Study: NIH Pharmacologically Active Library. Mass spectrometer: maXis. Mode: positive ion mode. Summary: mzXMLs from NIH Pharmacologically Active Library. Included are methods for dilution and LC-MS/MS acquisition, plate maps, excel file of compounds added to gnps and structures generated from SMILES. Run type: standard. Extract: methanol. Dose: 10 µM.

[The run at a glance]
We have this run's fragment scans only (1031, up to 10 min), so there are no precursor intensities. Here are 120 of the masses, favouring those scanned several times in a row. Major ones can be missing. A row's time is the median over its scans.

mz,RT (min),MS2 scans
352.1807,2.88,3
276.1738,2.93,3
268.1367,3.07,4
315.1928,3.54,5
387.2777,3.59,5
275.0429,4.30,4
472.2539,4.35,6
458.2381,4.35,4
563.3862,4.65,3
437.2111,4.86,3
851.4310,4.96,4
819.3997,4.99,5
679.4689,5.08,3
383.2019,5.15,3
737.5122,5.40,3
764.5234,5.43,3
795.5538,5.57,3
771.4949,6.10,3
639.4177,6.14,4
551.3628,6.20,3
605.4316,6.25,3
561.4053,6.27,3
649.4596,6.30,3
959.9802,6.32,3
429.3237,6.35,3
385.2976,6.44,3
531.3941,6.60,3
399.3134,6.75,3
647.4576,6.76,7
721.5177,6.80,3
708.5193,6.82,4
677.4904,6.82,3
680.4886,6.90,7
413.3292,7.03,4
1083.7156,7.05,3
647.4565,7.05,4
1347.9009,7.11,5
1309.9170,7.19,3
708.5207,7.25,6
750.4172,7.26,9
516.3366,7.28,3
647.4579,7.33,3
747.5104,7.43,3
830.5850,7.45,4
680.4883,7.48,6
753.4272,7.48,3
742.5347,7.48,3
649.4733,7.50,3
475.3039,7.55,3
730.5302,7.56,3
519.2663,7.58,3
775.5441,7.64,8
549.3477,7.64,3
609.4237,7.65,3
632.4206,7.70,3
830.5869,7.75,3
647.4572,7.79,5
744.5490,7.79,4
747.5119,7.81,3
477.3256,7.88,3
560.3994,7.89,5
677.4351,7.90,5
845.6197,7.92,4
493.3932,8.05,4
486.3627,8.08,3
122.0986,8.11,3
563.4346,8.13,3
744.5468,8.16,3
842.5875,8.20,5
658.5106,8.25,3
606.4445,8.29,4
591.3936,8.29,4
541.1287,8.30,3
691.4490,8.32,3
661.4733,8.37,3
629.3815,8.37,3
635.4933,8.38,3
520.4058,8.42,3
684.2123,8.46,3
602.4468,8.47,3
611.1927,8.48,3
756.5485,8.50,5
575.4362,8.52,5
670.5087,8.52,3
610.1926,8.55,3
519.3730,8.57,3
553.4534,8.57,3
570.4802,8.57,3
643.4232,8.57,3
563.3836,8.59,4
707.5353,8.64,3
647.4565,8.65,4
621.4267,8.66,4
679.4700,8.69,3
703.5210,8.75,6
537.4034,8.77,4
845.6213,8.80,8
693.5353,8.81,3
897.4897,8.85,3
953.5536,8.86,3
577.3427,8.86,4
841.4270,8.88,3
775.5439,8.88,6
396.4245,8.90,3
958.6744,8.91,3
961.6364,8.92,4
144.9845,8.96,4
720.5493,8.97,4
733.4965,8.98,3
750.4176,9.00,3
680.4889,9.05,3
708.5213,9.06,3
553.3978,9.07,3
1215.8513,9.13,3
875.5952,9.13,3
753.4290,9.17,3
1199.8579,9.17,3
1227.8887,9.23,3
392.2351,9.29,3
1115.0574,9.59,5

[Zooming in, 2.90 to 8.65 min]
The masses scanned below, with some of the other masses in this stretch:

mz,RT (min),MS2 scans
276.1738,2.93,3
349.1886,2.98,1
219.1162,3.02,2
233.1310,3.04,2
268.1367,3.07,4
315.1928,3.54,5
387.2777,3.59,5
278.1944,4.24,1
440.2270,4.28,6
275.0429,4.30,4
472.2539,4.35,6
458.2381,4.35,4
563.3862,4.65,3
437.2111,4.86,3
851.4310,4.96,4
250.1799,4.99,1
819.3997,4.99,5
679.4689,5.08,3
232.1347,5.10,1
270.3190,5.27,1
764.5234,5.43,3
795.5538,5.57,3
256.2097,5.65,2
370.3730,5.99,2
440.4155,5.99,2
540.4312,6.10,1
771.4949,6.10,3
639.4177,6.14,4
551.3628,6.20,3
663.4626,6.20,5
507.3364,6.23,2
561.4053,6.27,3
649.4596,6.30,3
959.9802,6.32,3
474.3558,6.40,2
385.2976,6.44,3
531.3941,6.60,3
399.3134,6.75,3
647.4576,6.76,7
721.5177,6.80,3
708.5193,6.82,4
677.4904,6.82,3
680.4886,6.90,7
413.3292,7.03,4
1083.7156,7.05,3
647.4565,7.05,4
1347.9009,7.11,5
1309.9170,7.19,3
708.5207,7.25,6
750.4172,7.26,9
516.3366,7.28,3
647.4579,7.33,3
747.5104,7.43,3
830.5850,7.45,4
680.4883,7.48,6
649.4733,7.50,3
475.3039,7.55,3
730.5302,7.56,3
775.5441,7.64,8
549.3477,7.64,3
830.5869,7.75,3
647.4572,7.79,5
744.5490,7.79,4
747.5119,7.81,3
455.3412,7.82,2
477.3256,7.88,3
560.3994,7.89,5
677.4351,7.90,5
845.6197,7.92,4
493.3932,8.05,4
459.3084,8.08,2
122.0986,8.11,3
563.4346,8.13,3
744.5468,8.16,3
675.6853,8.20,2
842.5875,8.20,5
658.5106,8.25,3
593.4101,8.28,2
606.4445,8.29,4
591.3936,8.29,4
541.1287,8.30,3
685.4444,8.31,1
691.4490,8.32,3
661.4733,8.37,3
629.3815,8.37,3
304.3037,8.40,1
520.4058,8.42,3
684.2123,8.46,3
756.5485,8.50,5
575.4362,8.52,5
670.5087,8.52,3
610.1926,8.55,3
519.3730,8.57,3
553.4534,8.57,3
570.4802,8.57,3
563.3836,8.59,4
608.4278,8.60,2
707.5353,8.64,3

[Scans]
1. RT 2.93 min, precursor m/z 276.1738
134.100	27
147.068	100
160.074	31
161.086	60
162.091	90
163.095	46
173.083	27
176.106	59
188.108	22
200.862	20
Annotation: Tentatively Physostigmine, CNC(=O)Oc1ccc2c(c1)C1(C)CCN(C)C1N2C (C15H21N3O2, [M+H]+). Some main peaks are unassigned, so the spectrum may be mixed.

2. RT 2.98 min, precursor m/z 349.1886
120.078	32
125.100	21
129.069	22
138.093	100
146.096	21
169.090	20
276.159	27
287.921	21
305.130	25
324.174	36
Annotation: Tentative composition C20H26N2NaO2+. Another ion of the same compound would help confirm this.

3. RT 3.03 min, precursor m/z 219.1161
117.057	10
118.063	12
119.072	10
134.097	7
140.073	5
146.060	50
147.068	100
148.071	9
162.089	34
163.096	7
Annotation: Likely formula C12H14N2O2 ([M+H]+, ion C12H15N2O2+).
Peak formulas, by exact mass: 118.063 = C8H8N+; 134.097 = C9H12N+ (loss of C3H3NO2); 146.060 = C9H8NO+ (loss of C3H7NO); 162.089 = C10H12NO+ (loss of C2H3NO)

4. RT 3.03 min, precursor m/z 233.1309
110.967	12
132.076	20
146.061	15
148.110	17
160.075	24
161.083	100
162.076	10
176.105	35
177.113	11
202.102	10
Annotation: [M+H]+ of C13H16N2O2; a weak lead is Aminoglutethimide, CCC1(c2ccc(N)cc2)CCC(=O)NC1=O or something close to it. A better scan would help confirm this.
Candidates for C13H16N2O2 [M+H]+, with the chance of each: Aminoglutethimide, CCC1(c2ccc(N)cc2)CCC(=O)NC1=O (0.31); 3-(3-aminophenyl)-3-ethylpiperidine-2,6-dione, CCC1(c2cccc(N)c2)CCC(=O)NC1=O (0.03); other (0.66)
Peak formulas, by exact mass: 146.061 = C9H8NO+ (loss of C4H9NO); 160.075 = C10H10NO+ (loss of C3H7NO); 176.105 = C11H14NO+ (loss of C2H3NO)

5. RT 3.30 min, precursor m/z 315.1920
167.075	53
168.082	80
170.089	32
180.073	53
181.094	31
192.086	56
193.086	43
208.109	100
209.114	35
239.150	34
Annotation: Tentatively pergolide, CCCN1CC(CSC)CC2c3cccc4[nH]cc(c34)CC21 (C19H26N2S, [M+H]+). Some main peaks are unassigned, so the spectrum may be mixed.

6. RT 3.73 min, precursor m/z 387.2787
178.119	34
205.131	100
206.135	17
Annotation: Composition C20H36N4NaO2+; not identified further.
Peak formulas, by exact mass: 178.119 = C9H17NNaO+

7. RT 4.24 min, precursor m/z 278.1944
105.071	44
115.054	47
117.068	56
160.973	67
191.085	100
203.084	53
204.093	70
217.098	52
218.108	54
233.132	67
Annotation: Tentative composition C20H24N+.
Candidates for C20H23N [M+H]+, with the chance of each: Amitriptyline, CN(C)CCC=C1c2ccccc2CCc2ccccc21 (0.26); Maprotiline, CNCCCC12CCC(c3ccccc31)c1ccccc12 (0.03); other (0.71)
Peak formulas, by exact mass: 105.071 = C8H9+; 115.054 = C9H7+; 117.068 = C9H9+; 191.085 = C15H11+ (loss of C5H13N); 233.132 = C18H17+ (loss of C2H7N)

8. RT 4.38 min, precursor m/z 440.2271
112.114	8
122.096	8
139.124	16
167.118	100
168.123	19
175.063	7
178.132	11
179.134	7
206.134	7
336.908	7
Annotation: [M+H]+ of C25H30N2O5; a weak lead is quinapril, CCOC(=O)C(CCc1ccccc1)NC(C)C(=O)N1Cc2ccccc2CC1C(=O)O or something close to it. The selected precursor is its M+1 isotope peak.

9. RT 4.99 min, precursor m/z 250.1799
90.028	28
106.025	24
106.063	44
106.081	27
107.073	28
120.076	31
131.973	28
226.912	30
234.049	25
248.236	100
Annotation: Tentative composition C15H24NO2+. Some main peaks are unassigned, so the spectrum may be mixed.

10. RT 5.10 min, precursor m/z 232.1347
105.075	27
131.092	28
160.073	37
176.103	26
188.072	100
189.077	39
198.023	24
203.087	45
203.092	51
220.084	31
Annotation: Tentatively 7-Diethylamino-4-methylcoumarin, CCN(CC)c1ccc2c(C)cc(=O)oc2c1 (C14H17NO2, [M+H]+). Some main peaks are unassigned, so the spectrum may be mixed.

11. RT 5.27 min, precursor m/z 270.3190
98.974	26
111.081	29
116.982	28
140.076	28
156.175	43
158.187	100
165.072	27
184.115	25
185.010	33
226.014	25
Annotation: Tentative composition C18H40N+. A better scan would help confirm this. Some main peaks are unassigned, so the spectrum may be mixed.

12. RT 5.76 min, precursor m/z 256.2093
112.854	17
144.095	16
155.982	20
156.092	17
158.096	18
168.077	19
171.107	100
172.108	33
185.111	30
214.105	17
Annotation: Tentative composition C18H26N+. A better scan would help confirm this. Some main peaks are unassigned, so the spectrum may be mixed.

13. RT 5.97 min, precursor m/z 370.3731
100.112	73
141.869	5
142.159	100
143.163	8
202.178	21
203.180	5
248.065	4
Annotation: Likely formula C23H47NO2 ([M+H]+, ion C23H48NO2+).
Candidates for C23H47NO2 [M+H]+, with the chance of each: CCCCCCCCCCCCOC(=O)CCN(CCCC)CCCC (in silico) (0.15); other (0.85)
Peak formulas, by exact mass: 100.112 = C6H14N+; 142.159 = C9H20N+; 202.178 = C11H24NO2+

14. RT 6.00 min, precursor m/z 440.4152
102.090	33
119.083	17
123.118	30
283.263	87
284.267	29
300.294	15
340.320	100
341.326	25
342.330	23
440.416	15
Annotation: Likely formula C27H53NO3 ([M+H]+, ion C27H54NO3+). A better scan would help confirm this.
Candidates for C27H53NO3 [M+H]+, with the chance of each: CCCCCCCCCCCCCCCC(=O)OCCN1C(C)(C)CC(O)CC1(C)C (in silico) (0.15); other (0.85)
Peak formulas, by exact mass: 102.090 = C5H12NO+; 123.118 = C9H15+; 283.263 = C18H35O2+; 340.320 = C21H42NO2+

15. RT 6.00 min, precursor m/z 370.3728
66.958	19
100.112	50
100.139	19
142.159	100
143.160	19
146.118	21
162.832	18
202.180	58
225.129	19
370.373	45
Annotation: Tentative composition C23H48NO2+. A better scan would help confirm this. Some main peaks are unassigned, so the spectrum may be mixed.

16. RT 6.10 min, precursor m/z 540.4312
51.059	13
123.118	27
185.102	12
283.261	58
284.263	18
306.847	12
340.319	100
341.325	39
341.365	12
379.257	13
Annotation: Tentative composition C31H58NO6+. A better scan would help confirm this.
Peak formulas, by exact mass: 123.118 = C9H15+; 283.261 = C18H35O2+; 340.319 = C21H42NO2+

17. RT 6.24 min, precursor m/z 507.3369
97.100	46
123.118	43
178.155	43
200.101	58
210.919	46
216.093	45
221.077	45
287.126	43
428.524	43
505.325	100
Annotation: Tentative composition C29H47O7+. A better scan would help confirm this.

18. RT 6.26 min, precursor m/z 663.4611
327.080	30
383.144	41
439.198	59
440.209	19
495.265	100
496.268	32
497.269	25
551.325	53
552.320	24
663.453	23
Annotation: Likely Tris(2,4-di-tert-butylphenyl)phosphate, CC(C)(C)c1ccc(OP(=O)(Oc2ccc(C(C)(C)C)cc2C(C)(C)C)Oc2ccc(C(C)(C)C)cc2C(C)(C)C)c(C(C)(C)C)c1 (C42H63O4P, [M+H]+). A better scan would help confirm this.
Candidates for C42H63O4P [M+H]+, with the chance of each: Tris(2,4-di-tert-butylphenyl)phosphate, CC(C)(C)c1ccc(OP(=O)(Oc2ccc(C(C)(C)C)cc2C(C)(C)C)Oc2ccc(C(C)(C)C)cc2C(C)(C)C)c(C(C)(C)C)c1 (0.70); tris(3,5-ditert-butylphenyl) phosphate, CC(C)(C)c1cc(OP(=O)(Oc2cc(C(C)(C)C)cc(C(C)(C)C)c2)Oc2cc(C(C)(C)C)cc(C(C)(C)C)c2)cc(C(C)(C)C)c1 (0.03); other (0.27)
Peak formulas, by exact mass: 383.144 = C22H24O4P+; 439.198 = C26H32O4P+; 495.265 = C30H40O4P+; 551.325 = C34H48O4P+; 663.453 = C42H64O4P+ (precursor)

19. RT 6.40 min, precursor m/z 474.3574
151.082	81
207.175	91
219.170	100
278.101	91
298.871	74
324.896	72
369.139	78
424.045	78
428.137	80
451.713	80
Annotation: Tentative composition C29H48NO4+. Another ion of the same compound would help confirm this.

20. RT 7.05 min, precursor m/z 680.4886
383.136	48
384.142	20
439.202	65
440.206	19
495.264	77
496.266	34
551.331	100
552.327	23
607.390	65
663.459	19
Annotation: Composition C42H67NO4P+; not identified further. Class: Organic phosphoric acids and derivatives.
Peak formulas, by exact mass: 383.136 = C22H24O4P+; 439.202 = C26H32O4P+; 495.264 = C30H40O4P+; 551.331 = C34H48O4P+; 552.327 = C33H47NO4P+; 607.390 = C38H56O4P+ (loss of C4H11N); 663.459 = C42H64O4P+ (loss of NH3)

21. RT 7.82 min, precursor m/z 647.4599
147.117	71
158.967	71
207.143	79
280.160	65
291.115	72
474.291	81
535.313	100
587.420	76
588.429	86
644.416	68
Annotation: Composition C42H64O3P+; not identified further. A better scan would help confirm this. Some main peaks are unassigned, so the spectrum may be mixed.

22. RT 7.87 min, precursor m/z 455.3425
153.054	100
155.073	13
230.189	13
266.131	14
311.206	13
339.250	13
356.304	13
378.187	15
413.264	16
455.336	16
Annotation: Tentative composition C26H47O6+. Another ion of the same compound would help confirm this.

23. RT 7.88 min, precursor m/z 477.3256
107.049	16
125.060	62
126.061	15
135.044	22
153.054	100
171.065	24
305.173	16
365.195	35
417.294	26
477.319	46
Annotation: Likely formula C26H46O6 ([M+Na]+, ion C26H46NaO6+).
Candidates for C26H46O6 [M+Na]+, with the chance of each: CCCCC(CC)COC(=O)C1CCC(OC(C)=O)CC1C(=O)OCC(CC)CCCC (in silico) (0.06); CCCCC(CC)COC(=O)C1CC(OC(C)=O)CC(C(=O)OCC(CC)CCCC)C1 (in silico) (0.04); other (0.90)
Peak formulas, by exact mass: 107.049 = C7H7O+; 125.060 = C7H9O2+; 135.044 = C8H7O2+; 153.054 = C8H9O3+; 171.065 = C8H11O4+; 305.173 = C16H26NaO4+; 365.195 = C18H30NaO6+; 417.294 = C24H42NaO4+ (loss of C2H4O2); 477.319 = C26H46NaO6+ (precursor)

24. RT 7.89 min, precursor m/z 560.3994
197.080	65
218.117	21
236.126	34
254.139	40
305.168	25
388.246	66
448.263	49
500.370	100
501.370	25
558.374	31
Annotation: Tentative composition C31H55NNaO6+. A better scan would help confirm this.
Peak formulas, by exact mass: 197.080 = C10H13O4+; 305.168 = C16H26NaO4+; 388.246 = C21H35NNaO4+; 448.263 = C23H39NNaO6+; 500.370 = C29H51NNaO4+ (loss of C2H4O2)

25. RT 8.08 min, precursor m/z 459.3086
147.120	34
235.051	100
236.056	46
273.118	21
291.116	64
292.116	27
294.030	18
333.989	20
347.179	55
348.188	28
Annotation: Tentative composition C26H44NaO5+. Another ion of the same compound would help confirm this. Some main peaks are unassigned, so the spectrum may be mixed.

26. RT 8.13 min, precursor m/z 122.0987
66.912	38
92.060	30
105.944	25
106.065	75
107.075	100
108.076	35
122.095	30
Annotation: Tentatively N,N-Dimethylaniline, CN(C)c1ccccc1 (C8H11N, [M+H]+). Some main peaks are unassigned, so the spectrum may be mixed.

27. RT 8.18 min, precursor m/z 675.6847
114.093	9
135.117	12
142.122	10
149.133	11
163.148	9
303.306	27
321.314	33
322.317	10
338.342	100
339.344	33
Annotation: Composition C44H87N2O2+; not identified further. Class: Fatty Acyls.
Peak formulas, by exact mass: 114.093 = C6H12NO+; 135.117 = C10H15+; 142.122 = C8H16NO+; 149.133 = C11H17+; 163.148 = C12H19+; 303.306 = C22H39+; 321.314 = C22H41O+; 338.342 = C22H44NO+

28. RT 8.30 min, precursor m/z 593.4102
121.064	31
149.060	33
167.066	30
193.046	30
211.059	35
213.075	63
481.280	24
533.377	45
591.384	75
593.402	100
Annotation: Tentative composition C32H58NaO8+. A better scan would help confirm this.
Candidates for C32H58O8 [M+Na]+, with the chance of each: tris(2-ethylhexyl) 2-acetyloxypropane-1,2,3-tricarboxylate, CCCCC(CC)COC(=O)CC(CC(=O)OCC(CC)CCCC)(OC(C)=O)C(=O)OCC(CC)CCCC (0.36); CC(=O)OC(CC(=O)OCCCCCC(C)C)(CC(=O)OCCCCCC(C)C)C(=O)OCCCCCC(C)C (0.04); other (0.60)
Peak formulas, by exact mass: 121.064 = C8H9O+; 149.060 = C9H9O2+; 167.066 = C7H12NaO3+; 193.046 = C8H10NaO4+; 213.075 = C10H13O5+; 481.280 = C24H42NaO8+; 533.377 = C30H54NaO6+ (loss of C2H4O2); 593.402 = C32H58NaO8+ (precursor)

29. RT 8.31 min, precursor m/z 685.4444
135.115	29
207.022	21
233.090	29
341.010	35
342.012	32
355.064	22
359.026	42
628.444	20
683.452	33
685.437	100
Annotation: Tentative composition C42H63NaO4P+. Another ion of the same compound would help confirm this.

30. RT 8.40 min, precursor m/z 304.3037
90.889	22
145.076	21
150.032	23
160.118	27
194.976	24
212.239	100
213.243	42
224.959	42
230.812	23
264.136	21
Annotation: Tentative composition C21H38N+. A better scan would help confirm this. Some main peaks are unassigned, so the spectrum may be mixed.

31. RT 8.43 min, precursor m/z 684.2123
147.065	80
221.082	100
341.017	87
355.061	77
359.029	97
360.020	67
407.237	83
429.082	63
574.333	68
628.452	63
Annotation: Likely siloxane background ion. A better scan would help confirm this.

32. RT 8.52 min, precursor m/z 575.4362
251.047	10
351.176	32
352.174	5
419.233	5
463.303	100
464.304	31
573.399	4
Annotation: Likely formula C33H60O6 ([M+Na]+, ion C33H60NaO6+).
Candidates for C33H60O6 [M+Na]+, with the chance of each: tris(2-ethylhexyl) cyclohexane-1,2,4-tricarboxylate, CCCCC(CC)COC(=O)C1CCC(C(=O)OCC(CC)CCCC)C(C(=O)OCC(CC)CCCC)C1 (0.30); tris(2-ethylhexyl) cyclohexane-1,3,5-tricarboxylate, CCCCC(CC)COC(=O)C1CC(C(=O)OCC(CC)CCCC)CC(C(=O)OCC(CC)CCCC)C1 (0.10); tris(2-ethylhexyl) cyclohexane-1,2,3-tricarboxylate, CCCCC(CC)COC(=O)C1CCCC(C(=O)OCC(CC)CCCC)C1C(=O)OCC(CC)CCCC (0.04); tris(6-methylheptyl) cyclohexane-1,2,4-tricarboxylate, CC(C)CCCCCOC(=O)C1CCC(C(=O)OCCCCCC(C)C)C(C(=O)OCCCCCC(C)C)C1 (0.03); other (0.53)
Peak formulas, by exact mass: 351.176 = C17H28NaO6+; 463.303 = C25H44NaO6+

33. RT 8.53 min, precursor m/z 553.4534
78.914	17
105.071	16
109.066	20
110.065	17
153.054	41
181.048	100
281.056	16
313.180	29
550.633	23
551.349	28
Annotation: Comes out with scan 32, and together they fit one molecule, C33H60O6, as [M+Na]+ there and [M+H]+ here. So this ion is probably C33H61O6+.

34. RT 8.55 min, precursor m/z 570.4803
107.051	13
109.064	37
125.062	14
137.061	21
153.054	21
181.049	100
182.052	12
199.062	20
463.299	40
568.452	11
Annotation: Appears at about the same time as scan 32, and together they fit one molecule, C33H60O6, as [M+Na]+ there and [M+NH4]+ here. The ion is then C33H64NO6+.
Peak formulas, by exact mass: 109.064 = C7H9O+; 137.061 = C8H9O2+; 153.054 = C8H9O3+; 181.049 = C9H9O4+

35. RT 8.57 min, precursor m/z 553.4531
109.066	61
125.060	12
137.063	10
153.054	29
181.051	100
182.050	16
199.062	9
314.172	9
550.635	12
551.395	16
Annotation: Elutes with scan 32, and together they fit one molecule, C33H60O6, as [M+Na]+ there and [M+H]+ here. So this ion is probably C33H61O6+.
Peak formulas, by exact mass: 109.066 = C7H9O+; 125.060 = C7H9O2+; 153.054 = C8H9O3+; 181.051 = C9H9O4+

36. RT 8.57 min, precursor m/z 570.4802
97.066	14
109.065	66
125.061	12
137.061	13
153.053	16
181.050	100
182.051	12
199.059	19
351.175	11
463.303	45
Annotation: Appears at about the same time as scan 32, and together they fit one molecule, C33H60O6, as [M+Na]+ there and [M+NH4]+ here. The ion is then C33H64NO6+.
Peak formulas, by exact mass: 109.065 = C7H9O+; 125.061 = C7H9O2+; 137.061 = C8H9O2+; 153.053 = C8H9O3+; 181.050 = C9H9O4+; 199.059 = C9H11O5+

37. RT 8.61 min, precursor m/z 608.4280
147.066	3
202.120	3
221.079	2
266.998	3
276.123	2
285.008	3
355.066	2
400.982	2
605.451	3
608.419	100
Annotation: Tentative composition C36H60NNaO3P+. Another ion of the same compound would help confirm this.

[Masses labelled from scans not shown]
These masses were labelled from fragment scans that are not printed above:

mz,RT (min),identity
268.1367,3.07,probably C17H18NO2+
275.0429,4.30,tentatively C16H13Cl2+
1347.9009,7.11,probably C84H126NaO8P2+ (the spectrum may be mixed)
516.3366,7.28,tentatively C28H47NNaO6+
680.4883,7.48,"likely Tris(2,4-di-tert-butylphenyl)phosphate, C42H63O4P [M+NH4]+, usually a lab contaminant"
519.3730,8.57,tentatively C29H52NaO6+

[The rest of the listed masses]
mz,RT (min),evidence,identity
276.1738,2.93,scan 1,"tentatively Physostigmine, C15H21N3O2 [M+H]+ (the spectrum may be mixed)"
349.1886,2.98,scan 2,tentatively C20H26N2NaO2+
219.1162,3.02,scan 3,probably C12H14N2O2 [M+H]+
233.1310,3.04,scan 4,"tentatively Aminoglutethimide or an isomer, C13H16N2O2 [M+H]+"
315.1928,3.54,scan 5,"tentatively pergolide, C19H26N2S [M+H]+ (the spectrum may be mixed)"
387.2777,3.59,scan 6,C20H36N4NaO2+
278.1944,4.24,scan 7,tentatively C20H24N+
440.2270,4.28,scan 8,perhaps an isotope peak of C25H31N2O5+
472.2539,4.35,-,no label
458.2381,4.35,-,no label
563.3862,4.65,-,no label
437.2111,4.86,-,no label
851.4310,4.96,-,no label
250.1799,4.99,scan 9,tentatively C15H24NO2+ (the spectrum may be mixed)
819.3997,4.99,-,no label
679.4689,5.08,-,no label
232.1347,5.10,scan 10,"tentatively 7-Diethylamino-4-methylcoumarin, C14H17NO2 [M+H]+ (the spectrum may be mixed), usually a lab contaminant"
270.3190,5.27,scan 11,tentatively C18H40N+ (the spectrum may be mixed)
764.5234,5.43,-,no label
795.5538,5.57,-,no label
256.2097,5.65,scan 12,tentatively C18H26N+ (the spectrum may be mixed)
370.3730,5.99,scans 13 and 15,probably C23H47NO2 [M+H]+
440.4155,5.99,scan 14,probably C27H53NO3 [M+H]+
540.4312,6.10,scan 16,tentatively C31H58NO6+
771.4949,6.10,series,"probably a PEG-type polymer or detergent, one of a series with steps of C2H4O"
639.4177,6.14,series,"probably a PEG-type polymer or detergent, one of a series with steps of C2H4O"
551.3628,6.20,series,"probably a PEG-type polymer or detergent, one of a series with steps of C2H4O"
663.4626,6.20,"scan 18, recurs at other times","likely Tris(2,4-di-tert-butylphenyl)phosphate, C42H63O4P [M+H]+, usually a lab contaminant (perhaps background, or a peak's tail)"
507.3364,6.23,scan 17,"tentatively C29H47O7+, in a PEG-type series, so probably a contaminant"
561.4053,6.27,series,"probably a PEG-type polymer or detergent, one of a series with steps of C2H4O"
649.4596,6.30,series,"probably a PEG-type polymer or detergent, one of a series with steps of C2H4O"
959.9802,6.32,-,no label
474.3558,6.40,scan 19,tentatively C29H48NO4+
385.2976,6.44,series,"probably a PEG-type polymer or detergent, one of a series with steps of C2H4O"
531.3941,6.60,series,"probably a PEG-type polymer or detergent, one of a series with steps of C2H4O"
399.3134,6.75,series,"probably a PEG-type polymer or detergent, one of a series with steps of C2H4O"
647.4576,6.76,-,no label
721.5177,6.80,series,"probably a PEG-type polymer or detergent, one of a series with steps of C2H4O"
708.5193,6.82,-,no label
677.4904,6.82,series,"probably a PEG-type polymer or detergent, one of a series with steps of C2H4O"
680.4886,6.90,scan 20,C42H67NO4P+
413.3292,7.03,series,"probably a PEG-type polymer or detergent, one of a series with steps of C2H4O"
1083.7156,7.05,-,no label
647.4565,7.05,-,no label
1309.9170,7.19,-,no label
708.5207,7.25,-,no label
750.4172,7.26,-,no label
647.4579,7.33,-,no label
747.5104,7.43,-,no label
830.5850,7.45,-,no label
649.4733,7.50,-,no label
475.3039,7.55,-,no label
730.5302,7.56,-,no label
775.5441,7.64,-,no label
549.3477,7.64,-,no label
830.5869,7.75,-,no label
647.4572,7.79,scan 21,probably C42H64O3P+ (the spectrum may be mixed)
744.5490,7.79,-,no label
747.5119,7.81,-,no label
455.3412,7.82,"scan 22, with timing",probably [M+H]+ of the molecule that gives 477.3256 (C26H46O6)
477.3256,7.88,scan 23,probably C26H46O6 [M+Na]+
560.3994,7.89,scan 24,tentatively C31H55NNaO6+
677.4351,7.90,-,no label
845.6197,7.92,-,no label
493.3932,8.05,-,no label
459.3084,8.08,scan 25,tentatively C26H44NaO5+ (the spectrum may be mixed)
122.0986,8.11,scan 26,"tentatively N,N-Dimethylaniline, C8H11N [M+H]+ (the spectrum may be mixed), usually a lab contaminant"
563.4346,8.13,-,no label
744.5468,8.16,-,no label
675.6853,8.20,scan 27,C44H87N2O2+
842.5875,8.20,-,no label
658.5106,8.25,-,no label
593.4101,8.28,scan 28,tentatively C32H58NaO8+
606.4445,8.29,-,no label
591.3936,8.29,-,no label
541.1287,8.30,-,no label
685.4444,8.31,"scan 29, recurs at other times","tentatively C42H63NaO4P+ (perhaps background, or a peak's tail)"
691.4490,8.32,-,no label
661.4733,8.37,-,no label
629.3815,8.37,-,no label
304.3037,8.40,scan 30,tentatively C21H38N+ (the spectrum may be mixed)
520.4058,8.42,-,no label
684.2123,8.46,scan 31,probably a siloxane background ion
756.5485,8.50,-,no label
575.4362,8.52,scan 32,probably C33H60O6 [M+Na]+
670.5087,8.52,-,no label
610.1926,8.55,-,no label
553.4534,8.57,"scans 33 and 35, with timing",probably [M+H]+ of the molecule that gives 575.4362 (C33H60O6)
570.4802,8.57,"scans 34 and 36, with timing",probably [M+NH4]+ of the molecule that gives 575.4362 (C33H60O6)
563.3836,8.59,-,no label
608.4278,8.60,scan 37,tentatively C36H60NNaO3P+
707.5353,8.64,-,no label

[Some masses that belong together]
- At 7.88 min, 2 masses probably come from one molecule, C26H46O6: 477.3256 [M+Na]+ and 455.3412 [M+H]+.
- At 8.52 min, 3 masses probably come from one molecule, C33H60O6: 575.4362 [M+Na]+, 553.4534 [M+H]+ and 570.4802 [M+NH4]+.